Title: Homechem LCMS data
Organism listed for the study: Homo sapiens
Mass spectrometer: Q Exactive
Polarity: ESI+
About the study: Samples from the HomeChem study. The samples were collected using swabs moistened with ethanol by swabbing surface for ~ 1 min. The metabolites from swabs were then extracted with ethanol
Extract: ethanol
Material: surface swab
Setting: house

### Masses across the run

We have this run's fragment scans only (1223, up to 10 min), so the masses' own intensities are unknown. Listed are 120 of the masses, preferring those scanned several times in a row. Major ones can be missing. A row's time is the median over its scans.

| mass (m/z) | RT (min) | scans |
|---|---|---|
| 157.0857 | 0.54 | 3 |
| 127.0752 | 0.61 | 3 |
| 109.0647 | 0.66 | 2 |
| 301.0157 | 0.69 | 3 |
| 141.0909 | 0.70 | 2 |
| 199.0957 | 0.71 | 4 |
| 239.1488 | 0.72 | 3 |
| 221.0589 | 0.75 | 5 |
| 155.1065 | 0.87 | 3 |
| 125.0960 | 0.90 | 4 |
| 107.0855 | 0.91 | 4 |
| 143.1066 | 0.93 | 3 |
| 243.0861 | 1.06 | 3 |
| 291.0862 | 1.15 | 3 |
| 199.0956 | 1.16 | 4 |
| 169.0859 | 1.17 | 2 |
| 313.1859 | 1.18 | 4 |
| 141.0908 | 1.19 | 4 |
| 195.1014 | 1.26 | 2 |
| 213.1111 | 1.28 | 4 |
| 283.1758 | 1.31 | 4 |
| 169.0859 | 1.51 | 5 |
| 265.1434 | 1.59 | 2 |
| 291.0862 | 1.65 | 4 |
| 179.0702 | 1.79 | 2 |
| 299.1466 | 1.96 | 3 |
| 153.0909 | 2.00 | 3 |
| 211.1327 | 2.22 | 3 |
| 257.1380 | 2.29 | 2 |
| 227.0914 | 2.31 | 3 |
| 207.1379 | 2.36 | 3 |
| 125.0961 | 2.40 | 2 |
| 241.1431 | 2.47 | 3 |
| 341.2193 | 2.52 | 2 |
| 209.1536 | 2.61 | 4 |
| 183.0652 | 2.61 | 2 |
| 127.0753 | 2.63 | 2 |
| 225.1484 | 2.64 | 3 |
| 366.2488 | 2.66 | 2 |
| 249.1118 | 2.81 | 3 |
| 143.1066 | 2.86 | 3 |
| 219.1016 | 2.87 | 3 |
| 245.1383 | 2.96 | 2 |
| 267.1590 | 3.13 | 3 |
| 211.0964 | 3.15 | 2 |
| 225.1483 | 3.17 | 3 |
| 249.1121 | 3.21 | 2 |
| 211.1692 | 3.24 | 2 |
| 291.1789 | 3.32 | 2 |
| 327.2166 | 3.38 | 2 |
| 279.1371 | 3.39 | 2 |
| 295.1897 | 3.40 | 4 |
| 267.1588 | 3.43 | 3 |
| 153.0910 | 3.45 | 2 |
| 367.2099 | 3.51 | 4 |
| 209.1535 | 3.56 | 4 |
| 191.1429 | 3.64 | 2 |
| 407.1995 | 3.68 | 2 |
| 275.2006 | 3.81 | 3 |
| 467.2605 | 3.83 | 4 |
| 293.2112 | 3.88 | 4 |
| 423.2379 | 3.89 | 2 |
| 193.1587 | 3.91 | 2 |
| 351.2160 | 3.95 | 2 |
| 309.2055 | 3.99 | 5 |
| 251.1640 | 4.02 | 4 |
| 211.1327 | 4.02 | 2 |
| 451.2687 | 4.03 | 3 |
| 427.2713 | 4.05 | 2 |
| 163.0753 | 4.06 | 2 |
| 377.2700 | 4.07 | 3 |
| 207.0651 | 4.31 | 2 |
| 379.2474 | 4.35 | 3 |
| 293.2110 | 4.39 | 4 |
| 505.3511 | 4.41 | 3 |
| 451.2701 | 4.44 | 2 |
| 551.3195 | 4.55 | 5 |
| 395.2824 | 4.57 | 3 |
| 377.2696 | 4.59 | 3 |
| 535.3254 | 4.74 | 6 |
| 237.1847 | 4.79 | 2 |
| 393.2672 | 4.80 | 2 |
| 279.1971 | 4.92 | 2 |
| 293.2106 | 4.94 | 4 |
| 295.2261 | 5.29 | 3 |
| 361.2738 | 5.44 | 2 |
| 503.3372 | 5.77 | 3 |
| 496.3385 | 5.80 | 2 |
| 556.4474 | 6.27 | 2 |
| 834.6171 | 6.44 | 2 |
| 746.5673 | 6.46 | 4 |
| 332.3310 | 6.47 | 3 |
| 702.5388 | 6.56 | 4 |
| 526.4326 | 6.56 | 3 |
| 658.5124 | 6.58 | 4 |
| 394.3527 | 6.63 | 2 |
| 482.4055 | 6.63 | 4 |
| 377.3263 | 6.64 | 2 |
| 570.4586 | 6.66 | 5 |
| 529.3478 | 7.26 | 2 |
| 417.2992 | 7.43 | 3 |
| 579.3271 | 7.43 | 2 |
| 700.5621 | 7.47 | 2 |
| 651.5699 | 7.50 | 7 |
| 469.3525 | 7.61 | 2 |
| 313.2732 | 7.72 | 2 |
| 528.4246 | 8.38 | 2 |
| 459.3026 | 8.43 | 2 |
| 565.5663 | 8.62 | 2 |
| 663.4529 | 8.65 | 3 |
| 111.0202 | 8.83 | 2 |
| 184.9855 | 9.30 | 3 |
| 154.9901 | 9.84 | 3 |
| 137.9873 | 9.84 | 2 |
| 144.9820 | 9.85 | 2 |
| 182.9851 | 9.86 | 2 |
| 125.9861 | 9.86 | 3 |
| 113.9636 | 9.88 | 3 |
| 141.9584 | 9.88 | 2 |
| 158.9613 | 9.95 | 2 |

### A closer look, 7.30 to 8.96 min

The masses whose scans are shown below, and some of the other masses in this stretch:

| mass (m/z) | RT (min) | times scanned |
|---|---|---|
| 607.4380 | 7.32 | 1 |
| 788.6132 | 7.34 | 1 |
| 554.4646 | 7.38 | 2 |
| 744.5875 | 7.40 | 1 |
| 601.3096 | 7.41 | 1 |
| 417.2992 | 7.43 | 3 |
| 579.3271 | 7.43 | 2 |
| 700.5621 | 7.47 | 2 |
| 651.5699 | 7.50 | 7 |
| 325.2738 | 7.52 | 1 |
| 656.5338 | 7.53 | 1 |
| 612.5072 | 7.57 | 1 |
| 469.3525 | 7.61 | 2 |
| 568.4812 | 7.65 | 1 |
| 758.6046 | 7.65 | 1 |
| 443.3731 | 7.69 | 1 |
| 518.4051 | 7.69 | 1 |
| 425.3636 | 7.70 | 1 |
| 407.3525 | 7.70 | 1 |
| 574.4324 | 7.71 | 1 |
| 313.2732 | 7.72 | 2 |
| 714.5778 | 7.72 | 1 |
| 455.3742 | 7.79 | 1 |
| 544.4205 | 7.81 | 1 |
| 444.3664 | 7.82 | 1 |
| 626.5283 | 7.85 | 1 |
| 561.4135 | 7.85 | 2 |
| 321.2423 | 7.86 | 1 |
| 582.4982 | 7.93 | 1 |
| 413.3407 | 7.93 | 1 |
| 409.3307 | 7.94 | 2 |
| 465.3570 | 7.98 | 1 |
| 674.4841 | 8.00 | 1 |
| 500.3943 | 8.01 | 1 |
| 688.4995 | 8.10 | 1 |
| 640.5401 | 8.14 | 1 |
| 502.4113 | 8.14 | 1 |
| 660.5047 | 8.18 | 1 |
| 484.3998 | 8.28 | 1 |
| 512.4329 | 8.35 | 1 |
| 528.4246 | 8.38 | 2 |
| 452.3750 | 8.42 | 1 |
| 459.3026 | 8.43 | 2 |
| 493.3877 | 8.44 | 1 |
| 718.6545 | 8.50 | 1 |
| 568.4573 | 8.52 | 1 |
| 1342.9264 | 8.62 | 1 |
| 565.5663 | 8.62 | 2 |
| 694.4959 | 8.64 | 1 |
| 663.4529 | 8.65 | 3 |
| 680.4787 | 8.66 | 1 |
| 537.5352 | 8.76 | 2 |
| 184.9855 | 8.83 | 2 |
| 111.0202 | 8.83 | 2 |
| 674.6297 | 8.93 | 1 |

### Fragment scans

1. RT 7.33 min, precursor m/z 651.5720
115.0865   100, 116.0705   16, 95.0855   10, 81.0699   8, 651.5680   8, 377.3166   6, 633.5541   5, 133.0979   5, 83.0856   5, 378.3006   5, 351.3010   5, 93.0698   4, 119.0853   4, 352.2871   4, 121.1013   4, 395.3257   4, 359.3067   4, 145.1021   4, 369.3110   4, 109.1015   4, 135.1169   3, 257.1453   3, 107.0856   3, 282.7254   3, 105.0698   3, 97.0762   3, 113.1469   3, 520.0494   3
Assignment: By mass alone: 116.0705 C5H10NO2+, 115.0865 C5H11N2O+, 95.0855 C7H11+, 81.0699 C6H9+. No formula scored well. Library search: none.

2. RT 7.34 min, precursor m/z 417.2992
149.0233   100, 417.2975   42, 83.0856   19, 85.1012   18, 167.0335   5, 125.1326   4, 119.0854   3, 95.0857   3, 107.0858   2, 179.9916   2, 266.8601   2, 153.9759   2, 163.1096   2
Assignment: C26H41O4+; most likely C26H40O4 as [M+H]+. No structure assigned.
Chance of each structure for C26H40O4 [M+H]+:
- CCCCCC=CCCOC(=O)c1ccccc1C(=O)OCCCCCCCCC (in silico) (13%)
- none of these (87%)

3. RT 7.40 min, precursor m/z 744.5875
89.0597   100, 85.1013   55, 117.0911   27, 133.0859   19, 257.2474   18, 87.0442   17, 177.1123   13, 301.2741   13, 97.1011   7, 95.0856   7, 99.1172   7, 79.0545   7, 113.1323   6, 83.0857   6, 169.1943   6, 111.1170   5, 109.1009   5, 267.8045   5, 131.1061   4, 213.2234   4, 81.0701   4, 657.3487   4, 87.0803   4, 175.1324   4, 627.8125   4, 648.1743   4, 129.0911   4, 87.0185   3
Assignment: By mass alone: 133.0859 C6H13O3+, 117.0911 C6H13O2+, 89.0597 C4H9O2+, 87.0442 C4H7O2+, 85.1013 C6H13+. Possible markers: 133.0859 (polyethylene glycol unit), 89.0597 (polyethylene glycol unit). No formula scored well. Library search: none.

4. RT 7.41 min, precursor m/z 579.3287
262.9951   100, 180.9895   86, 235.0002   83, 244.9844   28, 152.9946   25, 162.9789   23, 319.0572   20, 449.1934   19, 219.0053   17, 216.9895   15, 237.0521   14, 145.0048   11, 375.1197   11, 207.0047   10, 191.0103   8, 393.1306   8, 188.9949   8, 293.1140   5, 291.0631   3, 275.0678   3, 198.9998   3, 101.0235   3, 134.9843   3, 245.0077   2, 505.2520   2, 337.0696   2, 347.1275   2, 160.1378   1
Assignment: Tentative composition C28H52O10P+.

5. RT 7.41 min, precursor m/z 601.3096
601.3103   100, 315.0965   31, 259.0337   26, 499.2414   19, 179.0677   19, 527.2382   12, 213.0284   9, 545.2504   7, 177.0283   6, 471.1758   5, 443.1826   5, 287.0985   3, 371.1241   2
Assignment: C28H51NaO10P+; most likely C28H51O10P as [M+Na]+. No structure assigned. This scan alone may not settle the call.

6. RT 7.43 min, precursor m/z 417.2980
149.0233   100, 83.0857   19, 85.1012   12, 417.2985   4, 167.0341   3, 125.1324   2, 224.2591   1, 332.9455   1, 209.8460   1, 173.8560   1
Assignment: C26H41O4+; most likely C26H40O4 as [M+H]+. No structure assigned.
Chance of each structure for C26H40O4 [M+H]+:
- CCCCCC=CCCOC(=O)c1ccccc1C(=O)OCCCCCCCCC (in silico) (13%)
- none of these (87%)

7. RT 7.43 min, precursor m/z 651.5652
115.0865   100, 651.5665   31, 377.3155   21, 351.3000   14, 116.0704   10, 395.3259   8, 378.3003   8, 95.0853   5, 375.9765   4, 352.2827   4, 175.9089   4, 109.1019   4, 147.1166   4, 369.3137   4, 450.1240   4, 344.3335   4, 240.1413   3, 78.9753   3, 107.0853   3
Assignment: C39H75N2O5+; most likely C39H74N2O5 as [M+H]+. No structure assigned. This scan alone may not settle the call.
Chance of each structure for C39H74N2O5 [M+H]+:
- CCCCCCCCC=CCCCCCCCC(=O)OC(CCCCCCCCCCCCC)CC(=O)NC(CCCN)C(=O)O (in silico) (7%)
- CCCCCCCCC=CCCCCCCCC(=O)OC(CCCCCCCC)CCCCCCC(=O)NC(CCCN)C(=O)O (6%)
- none of these (87%)

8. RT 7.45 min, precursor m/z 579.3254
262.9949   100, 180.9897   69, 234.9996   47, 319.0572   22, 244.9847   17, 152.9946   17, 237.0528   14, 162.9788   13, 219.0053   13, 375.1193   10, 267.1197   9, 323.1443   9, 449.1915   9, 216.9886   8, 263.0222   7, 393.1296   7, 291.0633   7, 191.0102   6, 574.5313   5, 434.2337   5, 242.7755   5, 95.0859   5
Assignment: Comes out with scan 5, and together they fit one molecule, C28H51O10P, as [M+Na]+ there and [M+H]+ here. So this ion is probably C28H52O10P+.
Chance of each structure for C28H51O10P [M+H]+:
- CCCCOC(=O)CC(C(=O)OCCCC)P(=O)(OCCCC)C(CC(=O)OCCCC)C(=O)OCCCC (in silico) (18%)
- none of these (82%)

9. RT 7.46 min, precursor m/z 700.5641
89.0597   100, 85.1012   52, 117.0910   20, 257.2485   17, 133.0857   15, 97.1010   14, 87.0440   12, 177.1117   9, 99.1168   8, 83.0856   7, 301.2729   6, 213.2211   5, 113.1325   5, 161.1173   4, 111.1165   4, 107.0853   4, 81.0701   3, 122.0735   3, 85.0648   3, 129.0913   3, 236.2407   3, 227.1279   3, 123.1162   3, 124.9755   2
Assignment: By mass alone: 133.0857 C6H13O3+, 117.0910 C6H13O2+, 97.1010 C7H13+, 89.0597 C4H9O2+, 85.1012 C6H13+. Possible markers: 89.0597 (polyethylene glycol unit). No formula scored well. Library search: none.

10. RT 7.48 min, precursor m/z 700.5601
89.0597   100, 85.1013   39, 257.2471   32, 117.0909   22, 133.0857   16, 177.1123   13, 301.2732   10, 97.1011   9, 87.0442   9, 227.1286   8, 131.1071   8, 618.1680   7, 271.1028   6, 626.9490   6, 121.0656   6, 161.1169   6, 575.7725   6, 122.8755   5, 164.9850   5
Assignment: Tentative composition C36H78NO11+. This scan alone may not settle the call.
Chance of each structure for C36H74O11 [M+NH4]+:
- CCCCCCCCCCCCCCCCOCCOCCOCCOCCOCCOCCOCCOCCOCCOCCO (23%)
- none of these (77%)

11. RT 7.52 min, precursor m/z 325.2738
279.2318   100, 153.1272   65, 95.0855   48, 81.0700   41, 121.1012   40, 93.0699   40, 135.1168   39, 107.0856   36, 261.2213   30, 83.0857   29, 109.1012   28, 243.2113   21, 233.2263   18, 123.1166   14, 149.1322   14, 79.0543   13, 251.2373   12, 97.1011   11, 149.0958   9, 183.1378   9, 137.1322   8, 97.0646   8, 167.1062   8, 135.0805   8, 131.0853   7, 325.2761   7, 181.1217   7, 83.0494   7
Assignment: Neutral losses: C2H6O to 279.2318. C20H37O3+; most likely C20H36O3 as [M+H]+. No structure assigned.

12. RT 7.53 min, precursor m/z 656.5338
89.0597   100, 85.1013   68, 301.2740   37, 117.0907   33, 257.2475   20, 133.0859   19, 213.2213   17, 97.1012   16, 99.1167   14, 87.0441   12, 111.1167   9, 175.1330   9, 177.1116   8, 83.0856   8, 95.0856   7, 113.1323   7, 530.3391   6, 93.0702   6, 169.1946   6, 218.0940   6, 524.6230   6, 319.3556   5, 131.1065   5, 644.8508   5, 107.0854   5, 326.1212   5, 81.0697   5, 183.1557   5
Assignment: C34H74NO10+; most likely C34H70O10 as [M+NH4]+. No structure assigned.

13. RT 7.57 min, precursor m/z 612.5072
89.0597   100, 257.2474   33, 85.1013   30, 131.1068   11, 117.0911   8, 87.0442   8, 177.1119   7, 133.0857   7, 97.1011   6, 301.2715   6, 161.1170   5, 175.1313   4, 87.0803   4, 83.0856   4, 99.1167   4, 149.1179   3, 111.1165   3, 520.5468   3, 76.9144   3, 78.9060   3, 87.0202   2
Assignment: [M+NH4]+ of C32H66O9; a weak lead is CCCCCCCCCCCCCCCCOCCOCCOCCOCCOCCOCCOCCOCCO or something close to it.

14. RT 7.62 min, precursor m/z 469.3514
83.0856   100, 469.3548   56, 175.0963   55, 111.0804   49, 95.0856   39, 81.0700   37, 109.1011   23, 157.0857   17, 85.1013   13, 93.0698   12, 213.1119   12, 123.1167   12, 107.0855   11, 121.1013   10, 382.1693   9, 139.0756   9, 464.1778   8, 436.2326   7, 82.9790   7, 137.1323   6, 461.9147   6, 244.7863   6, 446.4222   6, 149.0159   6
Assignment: Tentative composition C27H49O6+.

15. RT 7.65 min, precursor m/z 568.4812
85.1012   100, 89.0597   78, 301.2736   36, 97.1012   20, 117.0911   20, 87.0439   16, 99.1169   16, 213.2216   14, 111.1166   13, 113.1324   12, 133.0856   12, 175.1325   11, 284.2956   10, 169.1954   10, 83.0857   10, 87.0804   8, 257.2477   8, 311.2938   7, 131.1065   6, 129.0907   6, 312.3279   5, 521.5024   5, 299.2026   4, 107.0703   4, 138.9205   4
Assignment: [M+NH4]+ of C30H62O8; a weak lead is CCCCCCCCCCCCOCC(C)OCC(C)OCC(C)OCC(C)OCCOCCOCCO or something close to it. Class: Organooxygen compounds.

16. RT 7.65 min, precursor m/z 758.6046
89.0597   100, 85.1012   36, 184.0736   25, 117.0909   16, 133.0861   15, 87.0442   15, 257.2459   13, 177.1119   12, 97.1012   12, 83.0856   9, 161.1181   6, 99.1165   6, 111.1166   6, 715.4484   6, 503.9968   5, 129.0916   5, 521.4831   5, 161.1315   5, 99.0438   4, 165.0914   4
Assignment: By mass alone: 133.0861 C6H13O3+, 117.0909 C6H13O2+, 89.0597 C4H9O2+, 87.0442 C4H7O2+, 85.1012 C6H13+. Possible markers: 89.0597 (polyethylene glycol unit). No formula scored well. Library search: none.

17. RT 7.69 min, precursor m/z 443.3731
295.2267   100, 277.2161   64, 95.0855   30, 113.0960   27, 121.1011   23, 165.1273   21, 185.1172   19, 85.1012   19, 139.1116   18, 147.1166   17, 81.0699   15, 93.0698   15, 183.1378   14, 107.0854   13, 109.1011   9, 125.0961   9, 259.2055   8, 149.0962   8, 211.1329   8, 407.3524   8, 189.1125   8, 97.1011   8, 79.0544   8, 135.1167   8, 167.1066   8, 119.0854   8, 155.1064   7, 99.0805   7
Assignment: By mass alone: 165.1273 C11H17O+, 121.1011 C9H13+, 113.0960 C7H13O+, 95.0855 C7H11+, 85.1012 C6H13+. Ranked ion formulas (unconfirmed): C26H51O5+ 0.32. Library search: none.

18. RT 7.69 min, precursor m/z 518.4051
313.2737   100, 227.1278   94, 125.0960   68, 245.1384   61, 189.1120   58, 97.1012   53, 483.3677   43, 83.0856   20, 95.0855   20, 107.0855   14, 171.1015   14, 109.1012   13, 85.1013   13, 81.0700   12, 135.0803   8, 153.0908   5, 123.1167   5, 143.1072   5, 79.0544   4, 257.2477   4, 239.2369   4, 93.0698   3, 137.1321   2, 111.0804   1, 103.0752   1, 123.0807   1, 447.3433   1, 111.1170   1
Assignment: Neutral losses: H2O + NH3 to 483.3677. Tentative composition C28H56NO7+.

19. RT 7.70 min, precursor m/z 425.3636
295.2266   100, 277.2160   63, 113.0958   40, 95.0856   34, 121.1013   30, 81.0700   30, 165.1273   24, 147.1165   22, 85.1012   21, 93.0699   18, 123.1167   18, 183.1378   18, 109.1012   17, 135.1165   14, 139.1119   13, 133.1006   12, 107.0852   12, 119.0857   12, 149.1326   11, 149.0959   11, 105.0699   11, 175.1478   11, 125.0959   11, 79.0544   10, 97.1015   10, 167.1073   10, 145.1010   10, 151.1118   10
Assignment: By mass alone: 165.1273 C11H17O+, 121.1013 C9H13+, 113.0958 C7H13O+, 95.0856 C7H11+, 81.0700 C6H9+. Ranked ion formulas (unconfirmed): C26H49O4+ 0.51. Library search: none.

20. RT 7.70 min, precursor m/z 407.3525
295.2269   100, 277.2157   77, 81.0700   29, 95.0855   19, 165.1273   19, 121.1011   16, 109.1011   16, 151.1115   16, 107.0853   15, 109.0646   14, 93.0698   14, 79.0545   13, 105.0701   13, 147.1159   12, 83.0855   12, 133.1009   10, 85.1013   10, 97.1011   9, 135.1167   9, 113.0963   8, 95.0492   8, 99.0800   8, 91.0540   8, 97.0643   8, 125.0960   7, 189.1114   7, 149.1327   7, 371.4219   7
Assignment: Tentative composition C26H47O3+.
Chance of each structure for C26H46O3 [M+H]+:
- 2-ethylhexyl 9-(5-pentylfuran-2-yl)nonanoate, CCCCCc1ccc(CCCCCCCCC(=O)OCC(CC)CCCC)o1 (10%)
- 2-ethylhexyl 8-(5-hexylfuran-2-yl)octanoate, CCCCCCc1ccc(CCCCCCCC(=O)OCC(CC)CCCC)o1 (7%)
- none of these (83%)

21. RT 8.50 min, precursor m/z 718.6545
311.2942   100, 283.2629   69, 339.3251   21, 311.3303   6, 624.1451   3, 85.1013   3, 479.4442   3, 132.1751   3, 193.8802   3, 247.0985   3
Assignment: Ranked ion formulas (unconfirmed): C42H88NO7+ 0.89. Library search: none.

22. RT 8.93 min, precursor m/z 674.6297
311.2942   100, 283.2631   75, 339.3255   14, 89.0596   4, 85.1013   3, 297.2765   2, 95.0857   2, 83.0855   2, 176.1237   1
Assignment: Ranked ion formulas (unconfirmed): C40H84NO6+ 0.82. The first would be C40H80O6 as [M+NH4]+. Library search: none.

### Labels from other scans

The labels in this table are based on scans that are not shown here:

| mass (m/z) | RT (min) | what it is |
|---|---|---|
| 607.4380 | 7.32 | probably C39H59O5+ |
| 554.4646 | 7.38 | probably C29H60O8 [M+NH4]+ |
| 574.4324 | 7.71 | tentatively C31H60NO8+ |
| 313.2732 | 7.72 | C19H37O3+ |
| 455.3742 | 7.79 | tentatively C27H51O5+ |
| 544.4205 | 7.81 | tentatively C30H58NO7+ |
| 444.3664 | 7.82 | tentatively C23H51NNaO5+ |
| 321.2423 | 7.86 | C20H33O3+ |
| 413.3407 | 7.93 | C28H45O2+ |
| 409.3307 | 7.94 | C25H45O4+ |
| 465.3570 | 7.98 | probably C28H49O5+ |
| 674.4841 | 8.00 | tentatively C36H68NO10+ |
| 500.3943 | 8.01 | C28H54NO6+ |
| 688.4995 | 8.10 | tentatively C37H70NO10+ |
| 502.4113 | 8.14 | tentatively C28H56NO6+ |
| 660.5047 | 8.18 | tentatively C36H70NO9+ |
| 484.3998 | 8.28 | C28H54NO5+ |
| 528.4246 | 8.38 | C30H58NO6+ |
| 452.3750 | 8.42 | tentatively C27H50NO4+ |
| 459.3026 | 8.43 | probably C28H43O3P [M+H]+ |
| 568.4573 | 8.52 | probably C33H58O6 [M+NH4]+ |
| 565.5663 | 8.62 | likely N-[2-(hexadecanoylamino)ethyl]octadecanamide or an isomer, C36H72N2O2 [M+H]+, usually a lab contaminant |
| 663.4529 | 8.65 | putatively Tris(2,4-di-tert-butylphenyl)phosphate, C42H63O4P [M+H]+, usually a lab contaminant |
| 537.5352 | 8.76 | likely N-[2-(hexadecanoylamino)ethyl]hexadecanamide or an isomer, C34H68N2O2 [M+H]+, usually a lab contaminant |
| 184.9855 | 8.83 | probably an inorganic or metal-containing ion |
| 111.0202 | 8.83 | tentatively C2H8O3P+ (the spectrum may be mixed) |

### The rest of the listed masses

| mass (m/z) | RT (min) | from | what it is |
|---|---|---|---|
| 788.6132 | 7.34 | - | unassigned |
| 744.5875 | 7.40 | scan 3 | unassigned |
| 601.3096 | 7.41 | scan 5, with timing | probably [M+Na]+ of the molecule that gives 579.3271 (C28H51O10P) |
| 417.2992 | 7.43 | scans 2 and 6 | probably C26H40O4 [M+H]+ |
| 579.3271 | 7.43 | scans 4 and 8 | probably C28H51O10P [M+H]+ |
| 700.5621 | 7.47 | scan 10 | tentatively C36H78NO11+ |
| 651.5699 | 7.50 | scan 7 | probably C39H74N2O5 [M+H]+ |
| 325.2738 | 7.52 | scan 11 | probably C20H36O3 [M+H]+ |
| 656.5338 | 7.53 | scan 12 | probably C34H70O10 [M+NH4]+ |
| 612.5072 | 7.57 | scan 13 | tentatively CCCCCCCCCCCCCCCCOCCOCCOCCOCCOCCOCCOCCOCCO or an isomer, C32H66O9 [M+NH4]+, usually a lab contaminant |
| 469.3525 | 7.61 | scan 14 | tentatively C27H49O6+ |
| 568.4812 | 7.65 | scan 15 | tentatively CCCCCCCCCCCCOCC(C)OCC(C)OCC(C)OCC(C)OCCOCCOCCO or an isomer, C30H62O8 [M+NH4]+, usually a lab contaminant |
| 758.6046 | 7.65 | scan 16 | unassigned |
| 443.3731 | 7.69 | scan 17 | unassigned |
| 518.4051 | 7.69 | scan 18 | tentatively C28H56NO7+ |
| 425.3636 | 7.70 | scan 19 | unassigned |
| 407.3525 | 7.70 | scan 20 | tentatively C26H47O3+ |
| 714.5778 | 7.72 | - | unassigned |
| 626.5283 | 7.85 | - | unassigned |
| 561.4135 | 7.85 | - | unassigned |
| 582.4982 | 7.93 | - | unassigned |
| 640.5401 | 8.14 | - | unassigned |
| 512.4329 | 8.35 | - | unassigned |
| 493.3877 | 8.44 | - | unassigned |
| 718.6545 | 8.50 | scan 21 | unassigned |
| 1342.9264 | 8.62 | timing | probably [2M+NH4]+ of the molecule that gives 663.4529 (putatively Tris(2,4-di-tert-butylphenyl)phosphate), usually a lab contaminant |
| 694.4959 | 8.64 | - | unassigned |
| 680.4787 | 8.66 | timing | probably [M+NH4]+ of the molecule that gives 663.4529 (putatively Tris(2,4-di-tert-butylphenyl)phosphate), usually a lab contaminant |
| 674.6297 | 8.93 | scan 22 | unassigned |

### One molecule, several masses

- At 7.43 min, 2 masses probably come from one molecule, C28H51O10P: 579.3271 [M+H]+ and 601.3096 [M+Na]+.
- At 8.65 min, 3 masses probably come from one molecule, putatively Tris(2,4-di-tert-butylphenyl)phosphate (C42H63O4P), usually a lab contaminant: 663.4529 [M+H]+, 680.4787 [M+NH4]+ and 1342.9264 [2M+NH4]+.